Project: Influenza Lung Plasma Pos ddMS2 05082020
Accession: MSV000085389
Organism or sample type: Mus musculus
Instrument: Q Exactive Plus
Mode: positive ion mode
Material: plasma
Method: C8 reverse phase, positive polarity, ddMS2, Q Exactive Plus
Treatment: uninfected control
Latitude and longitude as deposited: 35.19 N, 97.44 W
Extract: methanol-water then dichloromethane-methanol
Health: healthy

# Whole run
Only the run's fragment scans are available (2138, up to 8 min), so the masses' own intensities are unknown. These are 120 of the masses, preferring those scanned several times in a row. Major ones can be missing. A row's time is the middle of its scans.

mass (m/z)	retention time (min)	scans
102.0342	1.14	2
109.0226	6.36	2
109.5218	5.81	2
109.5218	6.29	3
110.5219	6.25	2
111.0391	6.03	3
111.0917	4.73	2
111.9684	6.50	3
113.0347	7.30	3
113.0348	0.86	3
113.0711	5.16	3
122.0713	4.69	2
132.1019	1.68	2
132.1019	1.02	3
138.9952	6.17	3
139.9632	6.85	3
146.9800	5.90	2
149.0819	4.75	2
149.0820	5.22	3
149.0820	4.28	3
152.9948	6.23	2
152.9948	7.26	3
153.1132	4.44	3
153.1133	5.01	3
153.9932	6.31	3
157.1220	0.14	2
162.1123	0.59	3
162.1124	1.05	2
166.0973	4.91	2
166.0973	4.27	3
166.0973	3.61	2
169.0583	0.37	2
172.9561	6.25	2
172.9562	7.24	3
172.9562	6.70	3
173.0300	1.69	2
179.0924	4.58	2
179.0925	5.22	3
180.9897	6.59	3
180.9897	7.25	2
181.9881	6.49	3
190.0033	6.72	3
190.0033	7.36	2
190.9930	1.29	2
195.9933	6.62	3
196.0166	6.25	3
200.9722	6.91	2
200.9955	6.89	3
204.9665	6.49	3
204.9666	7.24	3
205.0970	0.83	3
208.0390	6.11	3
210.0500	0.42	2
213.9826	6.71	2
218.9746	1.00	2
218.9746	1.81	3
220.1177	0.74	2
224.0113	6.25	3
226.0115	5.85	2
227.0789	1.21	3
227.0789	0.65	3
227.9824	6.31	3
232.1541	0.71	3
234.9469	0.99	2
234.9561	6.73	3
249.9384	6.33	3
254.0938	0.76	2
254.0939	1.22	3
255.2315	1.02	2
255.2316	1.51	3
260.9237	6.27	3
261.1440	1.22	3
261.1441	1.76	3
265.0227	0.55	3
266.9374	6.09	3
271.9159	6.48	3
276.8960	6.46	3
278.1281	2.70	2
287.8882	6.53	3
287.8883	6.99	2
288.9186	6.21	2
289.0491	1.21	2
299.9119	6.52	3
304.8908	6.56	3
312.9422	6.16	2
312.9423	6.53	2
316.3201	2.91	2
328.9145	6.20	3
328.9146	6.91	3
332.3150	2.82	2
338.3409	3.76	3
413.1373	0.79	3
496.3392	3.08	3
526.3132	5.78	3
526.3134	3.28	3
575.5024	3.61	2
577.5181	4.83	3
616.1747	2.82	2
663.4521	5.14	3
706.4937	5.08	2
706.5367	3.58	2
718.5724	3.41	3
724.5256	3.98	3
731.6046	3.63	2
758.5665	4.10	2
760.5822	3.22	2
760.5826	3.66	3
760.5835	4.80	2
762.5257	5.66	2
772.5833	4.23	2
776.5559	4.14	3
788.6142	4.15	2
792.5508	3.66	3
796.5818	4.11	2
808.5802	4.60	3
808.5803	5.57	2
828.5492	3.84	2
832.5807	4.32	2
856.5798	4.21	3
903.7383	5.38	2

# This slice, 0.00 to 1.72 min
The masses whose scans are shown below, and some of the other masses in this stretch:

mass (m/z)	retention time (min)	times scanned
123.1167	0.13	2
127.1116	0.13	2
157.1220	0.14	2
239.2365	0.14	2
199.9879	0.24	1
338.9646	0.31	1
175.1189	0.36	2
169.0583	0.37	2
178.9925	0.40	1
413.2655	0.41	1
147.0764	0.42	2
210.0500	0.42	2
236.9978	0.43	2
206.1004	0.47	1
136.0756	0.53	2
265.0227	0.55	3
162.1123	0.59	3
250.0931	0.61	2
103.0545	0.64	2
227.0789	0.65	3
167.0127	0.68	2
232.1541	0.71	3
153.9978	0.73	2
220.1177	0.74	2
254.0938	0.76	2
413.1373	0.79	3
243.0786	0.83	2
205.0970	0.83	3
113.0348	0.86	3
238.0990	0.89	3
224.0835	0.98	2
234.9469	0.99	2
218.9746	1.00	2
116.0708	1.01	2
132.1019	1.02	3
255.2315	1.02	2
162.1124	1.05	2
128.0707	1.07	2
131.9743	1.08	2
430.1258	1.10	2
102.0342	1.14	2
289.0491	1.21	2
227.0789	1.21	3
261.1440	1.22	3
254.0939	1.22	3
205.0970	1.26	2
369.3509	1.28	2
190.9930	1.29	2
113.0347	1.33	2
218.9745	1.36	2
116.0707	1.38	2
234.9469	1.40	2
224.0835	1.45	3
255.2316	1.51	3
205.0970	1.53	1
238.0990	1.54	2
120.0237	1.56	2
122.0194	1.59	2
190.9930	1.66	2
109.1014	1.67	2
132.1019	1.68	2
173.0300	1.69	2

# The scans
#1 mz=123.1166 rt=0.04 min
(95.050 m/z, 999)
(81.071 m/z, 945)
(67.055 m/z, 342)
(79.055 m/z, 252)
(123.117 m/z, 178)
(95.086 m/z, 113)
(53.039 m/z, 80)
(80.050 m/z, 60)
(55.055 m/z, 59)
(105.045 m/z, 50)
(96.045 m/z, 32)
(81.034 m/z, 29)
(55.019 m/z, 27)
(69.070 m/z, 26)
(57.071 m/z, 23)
Composition C9H15+; not identified further.
Fragment ions:
- 53.039 C4H5+ loss of C5H10
- 55.055 C4H7+ loss of C5H8
- 67.055 C5H7+ loss of C4H8
- 79.055 C6H7+ loss of C3H8
- 81.071 C6H9+ loss of C3H6
- 95.086 C7H11+ loss of C2H4
- 123.117 precursor

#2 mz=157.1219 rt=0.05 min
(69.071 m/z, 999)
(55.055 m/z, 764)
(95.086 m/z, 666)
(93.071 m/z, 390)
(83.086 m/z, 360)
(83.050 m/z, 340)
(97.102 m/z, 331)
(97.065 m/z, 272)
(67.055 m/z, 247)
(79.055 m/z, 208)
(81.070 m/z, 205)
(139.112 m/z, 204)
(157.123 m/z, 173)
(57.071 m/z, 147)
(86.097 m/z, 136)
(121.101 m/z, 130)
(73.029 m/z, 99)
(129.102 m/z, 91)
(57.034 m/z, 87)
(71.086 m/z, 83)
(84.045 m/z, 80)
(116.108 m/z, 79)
Neutral losses: H2O to 139.112, 2 H2O to 121.101, C2H4O2 to 97.102. Small ions: 116.108 C6H14NO+, 97.102 C7H13+, 97.065 C6H9O+, 95.086 C7H11+, 86.097 C5H12N+, 84.045 C4H6NO+, 83.086 C6H11+, 83.050 C5H7O+, 81.070 C6H9+, 73.029 C3H5O2+, 71.086 C5H11+, 69.071 C5H9+, 67.055 C5H7+, 57.071 C4H9+, 57.034 C3H5O+, 55.055 C4H7+.

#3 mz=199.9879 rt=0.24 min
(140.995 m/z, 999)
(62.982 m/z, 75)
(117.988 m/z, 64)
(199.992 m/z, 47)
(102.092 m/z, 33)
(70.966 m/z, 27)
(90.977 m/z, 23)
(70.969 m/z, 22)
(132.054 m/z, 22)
Likely inorganic or metal-containing ion. A better scan would help confirm this.

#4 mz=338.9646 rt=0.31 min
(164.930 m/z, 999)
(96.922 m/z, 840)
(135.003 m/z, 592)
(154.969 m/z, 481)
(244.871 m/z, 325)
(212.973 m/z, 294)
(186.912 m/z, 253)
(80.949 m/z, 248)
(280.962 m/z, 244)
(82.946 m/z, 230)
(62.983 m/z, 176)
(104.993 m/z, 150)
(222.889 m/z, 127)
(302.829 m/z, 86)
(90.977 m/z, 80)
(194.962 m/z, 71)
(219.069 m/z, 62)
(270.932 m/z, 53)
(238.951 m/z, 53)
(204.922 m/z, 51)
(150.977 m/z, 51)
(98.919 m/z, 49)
Likely inorganic or metal-containing ion.

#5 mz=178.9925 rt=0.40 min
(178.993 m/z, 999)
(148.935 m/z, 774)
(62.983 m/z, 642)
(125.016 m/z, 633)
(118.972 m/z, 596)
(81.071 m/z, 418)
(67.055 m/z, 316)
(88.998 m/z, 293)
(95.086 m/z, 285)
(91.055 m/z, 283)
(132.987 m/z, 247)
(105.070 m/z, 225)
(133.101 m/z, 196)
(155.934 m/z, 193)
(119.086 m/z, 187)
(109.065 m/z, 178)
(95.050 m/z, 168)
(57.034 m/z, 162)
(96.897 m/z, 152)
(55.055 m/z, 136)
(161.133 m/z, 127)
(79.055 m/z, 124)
Neutral losses: CH2O2 to 132.987, C2H4O2 to 118.972.

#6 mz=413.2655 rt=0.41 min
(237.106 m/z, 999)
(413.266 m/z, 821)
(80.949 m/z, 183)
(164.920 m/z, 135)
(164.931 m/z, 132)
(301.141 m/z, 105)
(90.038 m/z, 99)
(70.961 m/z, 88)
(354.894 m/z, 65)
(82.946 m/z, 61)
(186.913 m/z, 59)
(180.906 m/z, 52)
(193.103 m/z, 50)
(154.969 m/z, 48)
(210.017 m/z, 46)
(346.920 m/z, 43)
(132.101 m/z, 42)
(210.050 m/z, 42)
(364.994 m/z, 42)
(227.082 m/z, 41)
Composition C24H38NaO4+; not identified further. A better scan would help confirm this.

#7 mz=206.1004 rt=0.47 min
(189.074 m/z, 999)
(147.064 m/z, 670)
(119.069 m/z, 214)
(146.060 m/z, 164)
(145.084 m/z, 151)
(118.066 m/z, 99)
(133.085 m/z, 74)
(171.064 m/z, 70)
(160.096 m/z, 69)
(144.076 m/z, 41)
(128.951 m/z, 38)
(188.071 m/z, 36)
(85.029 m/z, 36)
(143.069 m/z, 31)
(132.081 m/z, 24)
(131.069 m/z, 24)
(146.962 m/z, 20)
Composition C11H13N2O2+; not identified further. What was isolated is the M+1 isotope of that ion.

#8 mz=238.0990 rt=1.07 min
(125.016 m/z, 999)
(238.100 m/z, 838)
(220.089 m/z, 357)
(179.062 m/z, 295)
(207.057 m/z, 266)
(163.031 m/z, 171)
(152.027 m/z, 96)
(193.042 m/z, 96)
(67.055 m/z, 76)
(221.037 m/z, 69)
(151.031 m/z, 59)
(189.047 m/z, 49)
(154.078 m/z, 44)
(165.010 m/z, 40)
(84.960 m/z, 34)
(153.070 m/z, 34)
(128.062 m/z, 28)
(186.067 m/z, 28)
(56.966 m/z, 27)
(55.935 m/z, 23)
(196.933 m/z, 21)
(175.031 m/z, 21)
[M+H]+ of C13H16ClNO: Ketamine, CNC1(c2ccccc2Cl)CCCCC1=O. Class: Benzene and substituted derivatives.
Fragment ions:
- 67.055 C5H7+
- 125.016 C7H6Cl+ chlorobenzyl
- 151.031 C9H8Cl+ loss of C4H9NO
- 152.027 C8H7ClN+ loss of C5H10O
- 163.031 C10H8Cl+ loss of C3H9NO
- 165.010 C9H6ClO+ loss of C4H11N
- 179.062 C11H12Cl+ loss of C2H5NO
- 189.047 C12H10Cl+
- 193.042 C11H10ClO+ loss of C2H7N
- 207.057 C12H12ClO+ loss of CH5N
- 220.089 C13H15ClN+ loss of H2O
- 238.100 precursor
Candidates for C13H16ClNO [M+H]+, with the chance of each:
- Ketamine, CNC1(c2ccccc2Cl)CCCCC1=O: 95%
- none of these: 5%

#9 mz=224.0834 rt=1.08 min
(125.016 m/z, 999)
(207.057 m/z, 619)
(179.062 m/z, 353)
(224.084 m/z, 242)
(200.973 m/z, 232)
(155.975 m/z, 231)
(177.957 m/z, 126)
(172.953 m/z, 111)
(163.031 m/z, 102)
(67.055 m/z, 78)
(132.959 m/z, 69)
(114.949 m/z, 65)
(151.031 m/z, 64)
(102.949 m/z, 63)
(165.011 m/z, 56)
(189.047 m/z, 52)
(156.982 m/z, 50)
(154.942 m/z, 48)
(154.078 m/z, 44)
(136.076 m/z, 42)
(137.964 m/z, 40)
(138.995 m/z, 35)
Composition C12H15ClNO+; not identified further. Class: Benzene and substituted derivatives.
Fragment ions:
- 67.055 C5H7+
- 125.016 C7H6Cl+ loss of C5H9NO
- 136.076 C8H10NO+ loss of C4H5Cl
- 151.031 C9H8Cl+ loss of C3H7NO
- 163.031 C10H8Cl+ loss of C2H7NO
- 165.011 C9H6ClO+ loss of C3H9N
- 179.062 C11H12Cl+ loss of CH3NO
- 189.047 C12H10Cl+ loss of H2O + NH3
- 207.057 C12H12ClO+ loss of NH3
- 224.084 precursor

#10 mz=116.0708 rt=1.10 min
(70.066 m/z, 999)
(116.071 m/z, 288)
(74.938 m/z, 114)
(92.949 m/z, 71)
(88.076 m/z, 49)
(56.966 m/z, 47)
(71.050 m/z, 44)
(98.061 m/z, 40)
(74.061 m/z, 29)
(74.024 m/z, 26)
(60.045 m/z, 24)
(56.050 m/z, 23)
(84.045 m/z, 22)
Composition C5H10NO2+; not identified further. Class: Carboxylic acids and derivatives. May be an in-source fragment.
Fragment ions:
- 70.066 C4H8N+ loss of CH2O2
- 71.050 C4H7O+ loss of CH3NO
- 88.076 C4H10NO+ loss of CO
- 116.071 precursor

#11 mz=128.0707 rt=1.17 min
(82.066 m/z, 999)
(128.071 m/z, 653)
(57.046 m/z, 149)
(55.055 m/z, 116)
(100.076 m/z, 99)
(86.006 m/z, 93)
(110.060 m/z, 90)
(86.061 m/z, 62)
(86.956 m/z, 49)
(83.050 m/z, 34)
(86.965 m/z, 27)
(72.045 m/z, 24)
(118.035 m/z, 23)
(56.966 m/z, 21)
Composition C6H10NO2+; not identified further.
Fragment ions:
- 55.055 C4H7+ loss of C2H3NO2
- 82.066 C5H8N+ loss of CH2O2
- 86.061 C4H8NO+ loss of C2H2O
- 100.076 C5H10NO+ loss of CO
- 110.060 C6H8NO+ loss of H2O
- 128.071 precursor

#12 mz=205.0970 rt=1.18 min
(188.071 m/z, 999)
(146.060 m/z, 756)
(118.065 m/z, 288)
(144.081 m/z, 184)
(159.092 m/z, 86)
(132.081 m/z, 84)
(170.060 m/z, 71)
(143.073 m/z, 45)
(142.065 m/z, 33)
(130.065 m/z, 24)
Level 2: Tryptophan | C11H12N2O2 | [M+H]+ | NC(Cc1c[nH]c2ccccc12)C(=O)O Alternative with the same formula: O=C(O)CNCc1c[nH]c2ccccc12. Class: Indoles and derivatives.
Fragment ions:
- 118.065 C8H8N+ loss of C3H5NO2
- 130.065 C9H8N+ loss of C2H5NO2
- 132.081 C9H10N+ loss of C2H3NO2
- 142.065 C10H8N+ loss of CH5NO2
- 144.081 C10H10N+ loss of CH3NO2
- 146.060 C9H8NO+ loss of C2H5NO
- 159.092 C10H11N2+ loss of CH2O2
- 170.060 C11H8NO+ loss of H2O + NH3
- 188.071 C11H10NO2+ loss of NH3

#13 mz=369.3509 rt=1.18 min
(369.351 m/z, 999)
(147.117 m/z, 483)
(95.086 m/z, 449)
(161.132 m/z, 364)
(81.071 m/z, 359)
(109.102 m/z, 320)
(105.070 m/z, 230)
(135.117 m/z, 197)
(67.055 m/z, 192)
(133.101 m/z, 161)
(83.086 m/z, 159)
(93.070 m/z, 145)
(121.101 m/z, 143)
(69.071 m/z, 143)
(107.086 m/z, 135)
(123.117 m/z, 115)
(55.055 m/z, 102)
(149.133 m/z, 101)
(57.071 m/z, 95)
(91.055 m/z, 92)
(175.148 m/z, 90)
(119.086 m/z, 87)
Composition C27H45+; not identified further. Class: Steroids and steroid derivatives.
Fragment ions:
- 55.055 C4H7+
- 57.071 C4H9+
- 67.055 C5H7+
- 69.071 C5H9+
- 81.071 C6H9+
- 83.086 C6H11+
- 91.055 C7H7+
- 93.070 C7H9+
- 95.086 C7H11+
- 105.070 C8H9+
- 107.086 C8H11+
- 109.102 C8H13+
- 119.086 C9H11+
- 121.101 C9H13+
- 123.117 C9H15+
- 133.101 C10H13+
- 135.117 C10H15+
- 147.117 C11H15+
- 149.133 C11H17+
- 161.132 C12H17+
- 175.148 C13H19+
- 369.351 precursor
Candidates, with the chance of each:
- Cholestan-3-One, CC(C)CCCC(C)C1CCC2C3CCC4CC(=O)CCC4(C)C3CCC12C as [M+H-H2O]+: 18%
- 5-beta-cholestan-3-beta,6-beta-diol, CC(C)CCCC(C)C1CCC2C3CC(O)C4CC(O)CCC4(C)C3CCC12C as [M+H-2H2O]+: 7%
- 5beta-cholestane-3alpha,7alpha-diol, CC(C)CCCC(C)C1CCC2C3C(O)CC4CC(O)CCC4(C)C3CCC12C as [M+H-2H2O]+: 6%
- 5alpha-Hydroxycholesterol, CC(C)CCCC(C)C1CCC2C3CCC4(O)CC(O)CCC4(C)C3CCC12C as [M+H-2H2O]+: 6%
- CC(C)CCCC(C)C1CCC2C3CCC4CC(O)CC(O)C4(C)C3CCC12C as [M+H-2H2O]+: 5%
- none of these: 58%

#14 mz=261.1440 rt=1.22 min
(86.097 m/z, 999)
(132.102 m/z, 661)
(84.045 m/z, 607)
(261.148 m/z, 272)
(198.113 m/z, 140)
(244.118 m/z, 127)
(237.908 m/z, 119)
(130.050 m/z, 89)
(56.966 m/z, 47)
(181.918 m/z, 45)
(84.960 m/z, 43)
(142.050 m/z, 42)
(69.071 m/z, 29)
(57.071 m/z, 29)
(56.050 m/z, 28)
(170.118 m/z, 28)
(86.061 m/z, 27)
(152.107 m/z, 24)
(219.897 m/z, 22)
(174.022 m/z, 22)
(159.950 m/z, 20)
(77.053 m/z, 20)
[M+H]+ of gamma-Glutamylleucine (C11H20N2O5); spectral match. CC(C)CC(N=C(O)CCC(N)C(=O)O)C(=O)O Stereochemistry is not determined. Class: Organic acids and derivatives / Carboxylic acids and derivatives.
Fragment ions:
- 56.050 C3H6N+
- 84.045 C4H6NO+
- 86.061 C4H8NO+
- 86.097 C5H12N+
- 130.050 C5H8NO3+
- 132.102 C6H14NO2+
- 142.050 C6H8NO3+
- 152.107 C9H14NO+
- 170.118 C9H16NO2+ loss of C2H5NO3
- 198.113 C10H16NO3+ loss of CH5NO2
- 244.118 C11H18NO5+ loss of NH3
- 261.148 precursor

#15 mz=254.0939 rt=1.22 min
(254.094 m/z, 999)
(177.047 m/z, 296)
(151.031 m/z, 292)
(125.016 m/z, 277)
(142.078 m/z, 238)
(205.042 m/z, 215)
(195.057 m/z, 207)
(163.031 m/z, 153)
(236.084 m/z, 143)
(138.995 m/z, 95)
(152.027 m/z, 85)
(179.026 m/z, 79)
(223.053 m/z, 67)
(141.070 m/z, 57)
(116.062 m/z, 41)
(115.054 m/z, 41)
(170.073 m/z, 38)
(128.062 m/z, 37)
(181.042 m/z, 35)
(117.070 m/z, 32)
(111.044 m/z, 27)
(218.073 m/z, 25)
Likely formula C13H16ClNO2 ([M+H]+, ion C13H17ClNO2+). Class: Benzene and substituted derivatives.
Fragment ions:
- 111.044 C6H7O2+
- 115.054 C9H7+
- 116.062 C9H8+•
- 117.070 C9H9+
- 125.016 C7H6Cl+
- 128.062 C10H8+•
- 138.995 C7H4ClO+
- 141.070 C11H9+
- 142.078 C11H10+•
- 151.031 C9H8Cl+
- 152.027 C8H7ClN+
- 163.031 C10H8Cl+ loss of C3H9NO2
- 170.073 C12H10O+•
- 177.047 C11H10Cl+ loss of C2H7NO2
- 179.026 C10H8ClO+ loss of C3H9NO
- 181.042 C10H10ClO+ loss of C3H7NO
- 195.057 C11H12ClO+ loss of C2H5NO
- 205.042 C12H10ClO+
- 218.073 C13H13ClN+ loss of 2 H2O
- 223.053 C12H12ClO2+ loss of CH5N
- 236.084 C13H15ClNO+ loss of H2O
- 254.094 precursor
Candidates for C13H16ClNO2 [M+H]+, with the chance of each:
- Cyclohexanone, 2-(2-chlorophenyl)-6-hydroxy-2-(methylamino), CNC1(c2ccccc2Cl)CCCC(O)C1=O: 35%
- 4-Hydroxyketamine, CNC1(c2ccccc2Cl)CC(O)CCC1=O: 12%
- CNC1(c2ccccc2Cl)CCC(O)CC1=O: 11%
- none of these: 42%

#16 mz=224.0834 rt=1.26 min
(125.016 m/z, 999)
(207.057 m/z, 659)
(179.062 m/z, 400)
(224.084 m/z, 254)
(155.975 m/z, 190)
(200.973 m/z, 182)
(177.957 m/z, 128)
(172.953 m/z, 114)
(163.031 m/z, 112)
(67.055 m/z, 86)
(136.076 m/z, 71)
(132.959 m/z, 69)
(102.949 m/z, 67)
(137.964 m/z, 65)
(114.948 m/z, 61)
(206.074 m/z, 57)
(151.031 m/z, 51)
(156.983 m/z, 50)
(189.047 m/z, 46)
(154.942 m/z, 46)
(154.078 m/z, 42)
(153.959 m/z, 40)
Composition C12H15ClNO+; not identified further. Class: Benzene and substituted derivatives.
Fragment ions:
- 67.055 C5H7+
- 125.016 C7H6Cl+ loss of C5H9NO
- 136.076 C8H10NO+ loss of C4H5Cl
- 151.031 C9H8Cl+ loss of C3H7NO
- 163.031 C10H8Cl+ loss of C2H7NO
- 179.062 C11H12Cl+ loss of CH3NO
- 189.047 C12H10Cl+ loss of H2O + NH3
- 206.074 C12H13ClN+ loss of H2O
- 207.057 C12H12ClO+ loss of NH3
- 224.084 precursor

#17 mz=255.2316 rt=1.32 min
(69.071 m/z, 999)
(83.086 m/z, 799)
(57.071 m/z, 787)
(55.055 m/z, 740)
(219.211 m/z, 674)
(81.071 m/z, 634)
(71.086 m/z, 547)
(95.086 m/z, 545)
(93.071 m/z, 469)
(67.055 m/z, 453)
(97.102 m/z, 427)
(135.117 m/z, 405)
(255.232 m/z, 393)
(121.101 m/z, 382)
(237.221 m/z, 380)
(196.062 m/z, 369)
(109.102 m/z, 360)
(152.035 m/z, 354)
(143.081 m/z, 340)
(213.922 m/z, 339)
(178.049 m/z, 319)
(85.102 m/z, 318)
Composition C16H31O2+; not identified further. Class: Fatty Acyls.
Fragment ions:
- 55.055 C4H7+
- 57.071 C4H9+
- 67.055 C5H7+
- 69.071 C5H9+
- 71.086 C5H11+
- 81.071 C6H9+
- 83.086 C6H11+
- 85.102 C6H13+
- 93.071 C7H9+
- 95.086 C7H11+
- 97.102 C7H13+
- 109.102 C8H13+
- 121.101 C9H13+
- 135.117 C10H15+
- 219.211 C16H27+ loss of 2 H2O
- 237.221 C16H29O+ loss of H2O
- 255.232 precursor

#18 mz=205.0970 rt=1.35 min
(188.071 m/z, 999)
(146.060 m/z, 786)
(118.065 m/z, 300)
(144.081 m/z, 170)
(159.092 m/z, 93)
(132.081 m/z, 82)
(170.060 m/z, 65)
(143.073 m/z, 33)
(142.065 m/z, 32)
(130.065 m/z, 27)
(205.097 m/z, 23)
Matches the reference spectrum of Tryptophan. Formula C11H12N2O2, ion [M+H]+, structure NC(Cc1c[nH]c2ccccc12)C(=O)O. The spectrum does not separate it from O=C(O)CNCc1c[nH]c2ccccc12. Class: Organoheterocyclic compounds / Indoles and derivatives.
Fragment ions:
- 118.065 C8H8N+ loss of C3H5NO2
- 130.065 C9H8N+ loss of C2H5NO2
- 132.081 C9H10N+ loss of C2H3NO2
- 142.065 C10H8N+ loss of CH5NO2
- 144.081 C10H10N+ loss of CH3NO2
- 146.060 C9H8NO+ loss of C2H5NO
- 159.092 C10H11N2+ loss of CH2O2
- 170.060 C11H8NO+ loss of H2O + NH3
- 188.071 C11H10NO2+ loss of NH3
- 205.097 precursor

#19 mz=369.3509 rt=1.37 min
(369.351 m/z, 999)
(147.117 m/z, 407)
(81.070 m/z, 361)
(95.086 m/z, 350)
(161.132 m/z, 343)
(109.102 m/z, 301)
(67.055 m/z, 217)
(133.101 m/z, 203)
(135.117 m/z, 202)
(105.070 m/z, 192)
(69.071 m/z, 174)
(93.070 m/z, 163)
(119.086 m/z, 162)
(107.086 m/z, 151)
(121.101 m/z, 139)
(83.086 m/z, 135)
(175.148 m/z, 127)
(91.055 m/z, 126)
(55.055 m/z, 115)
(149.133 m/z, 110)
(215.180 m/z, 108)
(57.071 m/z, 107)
Composition C27H45+; not identified further. Class: Steroids and steroid derivatives.
Fragment ions:
- 55.055 C4H7+
- 57.071 C4H9+
- 67.055 C5H7+
- 69.071 C5H9+
- 81.070 C6H9+
- 83.086 C6H11+
- 91.055 C7H7+
- 93.070 C7H9+
- 95.086 C7H11+
- 105.070 C8H9+
- 107.086 C8H11+
- 109.102 C8H13+
- 119.086 C9H11+
- 121.101 C9H13+
- 133.101 C10H13+
- 135.117 C10H15+
- 147.117 C11H15+
- 149.133 C11H17+
- 161.132 C12H17+
- 175.148 C13H19+
- 215.180 C16H23+
- 369.351 precursor

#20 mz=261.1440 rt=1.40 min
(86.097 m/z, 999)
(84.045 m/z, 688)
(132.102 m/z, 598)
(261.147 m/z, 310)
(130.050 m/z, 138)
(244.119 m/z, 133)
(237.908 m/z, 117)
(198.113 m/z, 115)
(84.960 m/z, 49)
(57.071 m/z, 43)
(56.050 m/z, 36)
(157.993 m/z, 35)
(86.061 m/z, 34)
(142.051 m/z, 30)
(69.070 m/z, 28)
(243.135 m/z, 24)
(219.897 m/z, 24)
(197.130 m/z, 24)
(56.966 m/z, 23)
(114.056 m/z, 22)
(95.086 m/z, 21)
[M+H]+ of gamma-Glutamylleucine (C11H20N2O5); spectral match. C(CC(C)C)(N=C(O)CCC(N)C(=O)O)C(=O)O A positional isomer or stereoisomer could give the same spectrum. Compound class: Organic acids and derivatives / Carboxylic acids and derivatives.
Fragment ions:
- 56.050 C3H6N+
- 84.045 C4H6NO+
- 86.061 C4H8NO+
- 86.097 C5H12N+
- 130.050 C5H8NO3+
- 132.102 C6H14NO2+
- 142.051 C6H8NO3+
- 198.113 C10H16NO3+ loss of CH5NO2
- 243.135 C11H19N2O4+ loss of H2O
- 244.119 C11H18NO5+ loss of NH3
- 261.147 precursor

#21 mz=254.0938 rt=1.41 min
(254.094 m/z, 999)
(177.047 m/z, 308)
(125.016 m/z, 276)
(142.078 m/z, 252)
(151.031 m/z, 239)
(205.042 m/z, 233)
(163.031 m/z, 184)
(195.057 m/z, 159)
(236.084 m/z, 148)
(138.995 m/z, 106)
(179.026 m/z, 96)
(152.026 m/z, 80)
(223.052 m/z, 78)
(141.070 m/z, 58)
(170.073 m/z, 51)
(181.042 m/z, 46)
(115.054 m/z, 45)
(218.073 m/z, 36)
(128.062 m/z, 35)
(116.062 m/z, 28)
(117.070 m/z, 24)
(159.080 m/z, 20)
Likely formula C13H16ClNO2 ([M+H]+, ion C13H17ClNO2+). Class: Benzene and substituted derivatives.
Fragment ions:
- 115.054 C9H7+
- 117.070 C9H9+
- 125.016 C7H6Cl+
- 128.062 C10H8+•
- 138.995 C7H4ClO+
- 141.070 C11H9+
- 142.078 C11H10+•
- 151.031 C9H8Cl+
- 152.026 C8H7ClN+
- 159.080 C11H11O+ loss of C2H6ClNO
- 163.031 C10H8Cl+ loss of C3H9NO2
- 170.073 C12H10O+•
- 177.047 C11H10Cl+ loss of C2H7NO2
- 179.026 C10H8ClO+ loss of C3H9NO
- 181.042 C10H10ClO+ loss of C3H7NO
- 195.057 C11H12ClO+ loss of C2H5NO
- 205.042 C12H10ClO+
- 218.073 C13H13ClN+ loss of 2 H2O
- 236.084 C13H15ClNO+ loss of H2O
- 254.094 precursor
Candidates for C13H16ClNO2 [M+H]+, with the chance of each:
- Cyclohexanone, 2-(2-chlorophenyl)-6-hydroxy-2-(methylamino), CNC1(c2ccccc2Cl)CCCC(O)C1=O: 35%
- 4-Hydroxyketamine, CNC1(c2ccccc2Cl)CC(O)CCC1=O: 12%
- CNC1(c2ccccc2Cl)CCC(O)CC1=O: 11%
- none of these: 42%

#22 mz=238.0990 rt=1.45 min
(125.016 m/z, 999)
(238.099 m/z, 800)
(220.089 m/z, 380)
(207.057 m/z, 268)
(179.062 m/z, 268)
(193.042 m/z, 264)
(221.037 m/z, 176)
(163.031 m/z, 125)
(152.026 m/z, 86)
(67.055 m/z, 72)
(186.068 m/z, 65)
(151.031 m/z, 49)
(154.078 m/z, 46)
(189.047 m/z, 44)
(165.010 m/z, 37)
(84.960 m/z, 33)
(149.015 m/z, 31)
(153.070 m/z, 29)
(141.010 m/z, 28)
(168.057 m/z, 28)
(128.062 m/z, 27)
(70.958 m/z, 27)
[M+H]+ of Ketamine (C13H16ClNO); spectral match. c1cccc(C2(NC)CCCCC2=O)c1Cl. Compound class: Benzenoids / Benzene and substituted derivatives.
Fragment ions:
- 67.055 C5H7+
- 125.016 C7H6Cl+ chlorobenzyl
- 149.015 C9H6Cl+ loss of C4H11NO
- 151.031 C9H8Cl+ loss of C4H9NO
- 152.026 C8H7ClN+ loss of C5H10O
- 163.031 C10H8Cl+ loss of C3H9NO
- 165.010 C9H6ClO+ loss of C4H11N
- 179.062 C11H12Cl+ loss of C2H5NO
- 189.047 C12H10Cl+
- 207.057 C12H12ClO+ loss of CH5N
- 220.089 C13H15ClN+ loss of H2O
- 238.099 precursor

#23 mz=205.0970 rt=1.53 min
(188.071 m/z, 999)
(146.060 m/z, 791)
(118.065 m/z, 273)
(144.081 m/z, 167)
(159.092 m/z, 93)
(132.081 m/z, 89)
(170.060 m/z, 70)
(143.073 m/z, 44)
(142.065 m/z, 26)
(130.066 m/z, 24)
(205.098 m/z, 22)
Level 2: Tryptophan | C11H12N2O2 | [M+H]+ | NC(Cc1c[nH]c2ccccc12)C(=O)O Could also be O=C(O)CNCc1c[nH]c2ccccc12. Class: Organoheterocyclic compounds > Indoles and derivatives.
Fragment ions:
- 118.065 C8H8N+ loss of C3H5NO2
- 130.066 C9H8N+ loss of C2H5NO2
- 132.081 C9H10N+ loss of C2H3NO2
- 142.065 C10H8N+ loss of CH5NO2
- 144.081 C10H10N+ loss of CH3NO2
- 146.060 C9H8NO+ loss of C2H5NO
- 159.092 C10H11N2+ loss of CH2O2
- 170.060 C11H8NO+ loss of H2O + NH3
- 188.071 C11H10NO2+ loss of NH3
- 205.098 precursor

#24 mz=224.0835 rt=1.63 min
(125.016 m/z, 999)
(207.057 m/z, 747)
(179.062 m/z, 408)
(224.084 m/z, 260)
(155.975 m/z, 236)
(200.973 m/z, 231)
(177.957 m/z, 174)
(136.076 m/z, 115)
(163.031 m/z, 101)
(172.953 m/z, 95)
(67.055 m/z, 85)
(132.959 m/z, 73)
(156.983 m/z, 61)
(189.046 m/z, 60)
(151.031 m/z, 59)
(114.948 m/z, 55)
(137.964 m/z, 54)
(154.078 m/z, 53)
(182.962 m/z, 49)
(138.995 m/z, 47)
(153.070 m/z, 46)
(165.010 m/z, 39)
[M+H]+ of C12H14ClNO: Norketamine, NC1(c2ccccc2Cl)CCCCC1=O. Class: Benzene and substituted derivatives.
Fragment ions:
- 67.055 C5H7+
- 125.016 C7H6Cl+ chlorobenzyl
- 136.076 C8H10NO+ loss of C4H5Cl
- 138.995 C7H4ClO+ loss of C5H11N
- 151.031 C9H8Cl+ loss of C3H7NO
- 163.031 C10H8Cl+ loss of C2H7NO
- 179.062 C11H12Cl+ loss of CH3NO
- 189.046 C12H10Cl+ loss of H2O + NH3
- 207.057 C12H12ClO+ loss of NH3
- 224.084 precursor
Candidates for C12H14ClNO [M+H]+, with the chance of each:
- Norketamine, NC1(c2ccccc2Cl)CCCCC1=O: 97%
- none of these: 3%

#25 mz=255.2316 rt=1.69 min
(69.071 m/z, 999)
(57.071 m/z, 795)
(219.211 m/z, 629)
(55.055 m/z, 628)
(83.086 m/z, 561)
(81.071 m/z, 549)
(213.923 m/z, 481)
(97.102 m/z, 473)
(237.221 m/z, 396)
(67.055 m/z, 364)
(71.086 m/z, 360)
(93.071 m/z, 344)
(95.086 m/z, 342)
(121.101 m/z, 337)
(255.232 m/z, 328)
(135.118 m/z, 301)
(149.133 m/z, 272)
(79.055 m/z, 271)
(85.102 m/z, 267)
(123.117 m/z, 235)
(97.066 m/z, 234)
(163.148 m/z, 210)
Composition C16H31O2+; not identified further. Class: Fatty Acyls.
Fragment ions:
- 55.055 C4H7+
- 57.071 C4H9+
- 67.055 C5H7+
- 69.071 C5H9+
- 71.086 C5H11+
- 79.055 C6H7+
- 81.071 C6H9+
- 83.086 C6H11+
- 85.102 C6H13+
- 93.071 C7H9+
- 95.086 C7H11+
- 97.066 C6H9O+
- 97.102 C7H13+
- 121.101 C9H13+
- 123.117 C9H15+
- 135.118 C10H15+
- 219.211 C16H27+ loss of 2 H2O
- 255.232 precursor

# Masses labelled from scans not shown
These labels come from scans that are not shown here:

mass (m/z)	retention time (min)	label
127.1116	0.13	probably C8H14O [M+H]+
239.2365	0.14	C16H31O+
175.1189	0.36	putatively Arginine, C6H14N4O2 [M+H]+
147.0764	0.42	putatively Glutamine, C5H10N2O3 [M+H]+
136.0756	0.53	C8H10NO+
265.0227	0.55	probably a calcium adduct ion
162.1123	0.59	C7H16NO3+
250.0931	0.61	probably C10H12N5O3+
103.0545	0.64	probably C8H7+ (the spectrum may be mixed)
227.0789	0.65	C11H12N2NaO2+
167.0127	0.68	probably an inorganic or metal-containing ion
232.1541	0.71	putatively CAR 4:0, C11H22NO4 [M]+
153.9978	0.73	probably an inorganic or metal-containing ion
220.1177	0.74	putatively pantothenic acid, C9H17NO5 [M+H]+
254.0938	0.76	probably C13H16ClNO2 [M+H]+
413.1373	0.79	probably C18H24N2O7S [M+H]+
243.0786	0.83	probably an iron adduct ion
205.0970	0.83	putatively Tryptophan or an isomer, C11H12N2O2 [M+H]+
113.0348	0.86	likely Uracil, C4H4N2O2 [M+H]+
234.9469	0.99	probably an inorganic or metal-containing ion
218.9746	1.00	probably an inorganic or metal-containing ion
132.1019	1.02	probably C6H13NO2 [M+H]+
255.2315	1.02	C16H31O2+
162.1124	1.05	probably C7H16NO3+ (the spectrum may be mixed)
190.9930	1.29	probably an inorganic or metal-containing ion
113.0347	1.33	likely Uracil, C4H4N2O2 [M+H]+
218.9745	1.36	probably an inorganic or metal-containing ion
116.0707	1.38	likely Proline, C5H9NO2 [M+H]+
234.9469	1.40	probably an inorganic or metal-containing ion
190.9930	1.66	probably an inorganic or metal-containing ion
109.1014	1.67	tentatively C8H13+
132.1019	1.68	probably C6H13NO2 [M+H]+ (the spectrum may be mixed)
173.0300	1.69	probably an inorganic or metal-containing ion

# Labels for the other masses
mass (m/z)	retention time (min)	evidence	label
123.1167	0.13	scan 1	C9H15+
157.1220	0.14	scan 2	unassigned
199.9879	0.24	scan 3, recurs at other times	probably an inorganic or metal-containing ion (perhaps background, or a peak's tail)
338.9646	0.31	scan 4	probably an inorganic or metal-containing ion
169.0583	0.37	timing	probably [M+Na]+ of the molecule that gives 147.0764 (putatively Glutamine)
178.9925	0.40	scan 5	unassigned
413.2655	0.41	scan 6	probably C24H38NaO4+
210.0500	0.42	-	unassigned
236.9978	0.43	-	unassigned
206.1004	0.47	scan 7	perhaps an isotope peak of C11H13N2O2+
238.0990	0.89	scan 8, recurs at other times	Ketamine, C13H16ClNO [M+H]+ (perhaps background, or a peak's tail)
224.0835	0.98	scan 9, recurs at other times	C12H15ClNO+ (perhaps background, or a peak's tail)
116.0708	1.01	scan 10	C5H10NO2+
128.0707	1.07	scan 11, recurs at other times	C6H10NO2+ (perhaps background, or a peak's tail)
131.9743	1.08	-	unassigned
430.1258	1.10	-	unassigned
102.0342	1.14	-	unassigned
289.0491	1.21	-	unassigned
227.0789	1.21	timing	probably [M+Na]+ of the molecule that gives 205.0970 (putatively Tryptophan or an isomer)
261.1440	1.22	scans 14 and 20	putatively gamma-Glutamylleucine or an isomer, C11H20N2O5 [M+H]+
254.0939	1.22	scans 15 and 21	probably C13H16ClNO2 [M+H]+
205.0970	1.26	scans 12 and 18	putatively Tryptophan or an isomer, C11H12N2O2 [M+H]+
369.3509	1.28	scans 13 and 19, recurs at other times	C27H45+ (perhaps background, or a peak's tail)
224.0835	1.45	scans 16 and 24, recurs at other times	Norketamine, C12H14ClNO [M+H]+ (perhaps background, or a peak's tail)
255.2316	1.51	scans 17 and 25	C16H31O2+
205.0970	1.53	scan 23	putatively Tryptophan or an isomer, C11H12N2O2 [M+H]+
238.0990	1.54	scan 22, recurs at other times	putatively Ketamine, C13H16ClNO [M+H]+ (perhaps background, or a peak's tail)
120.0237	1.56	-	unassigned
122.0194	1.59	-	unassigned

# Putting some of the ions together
- At 0.42 min, 2 masses probably come from one molecule, putatively Glutamine (C5H10N2O3): 147.0764 [M+H]+ and 169.0583 [M+Na]+.
- At 1.26 min, 2 masses probably come from one molecule, putatively Tryptophan or an isomer (C11H12N2O2): 205.0970 [M+H]+ and 227.0789 [M+Na]+.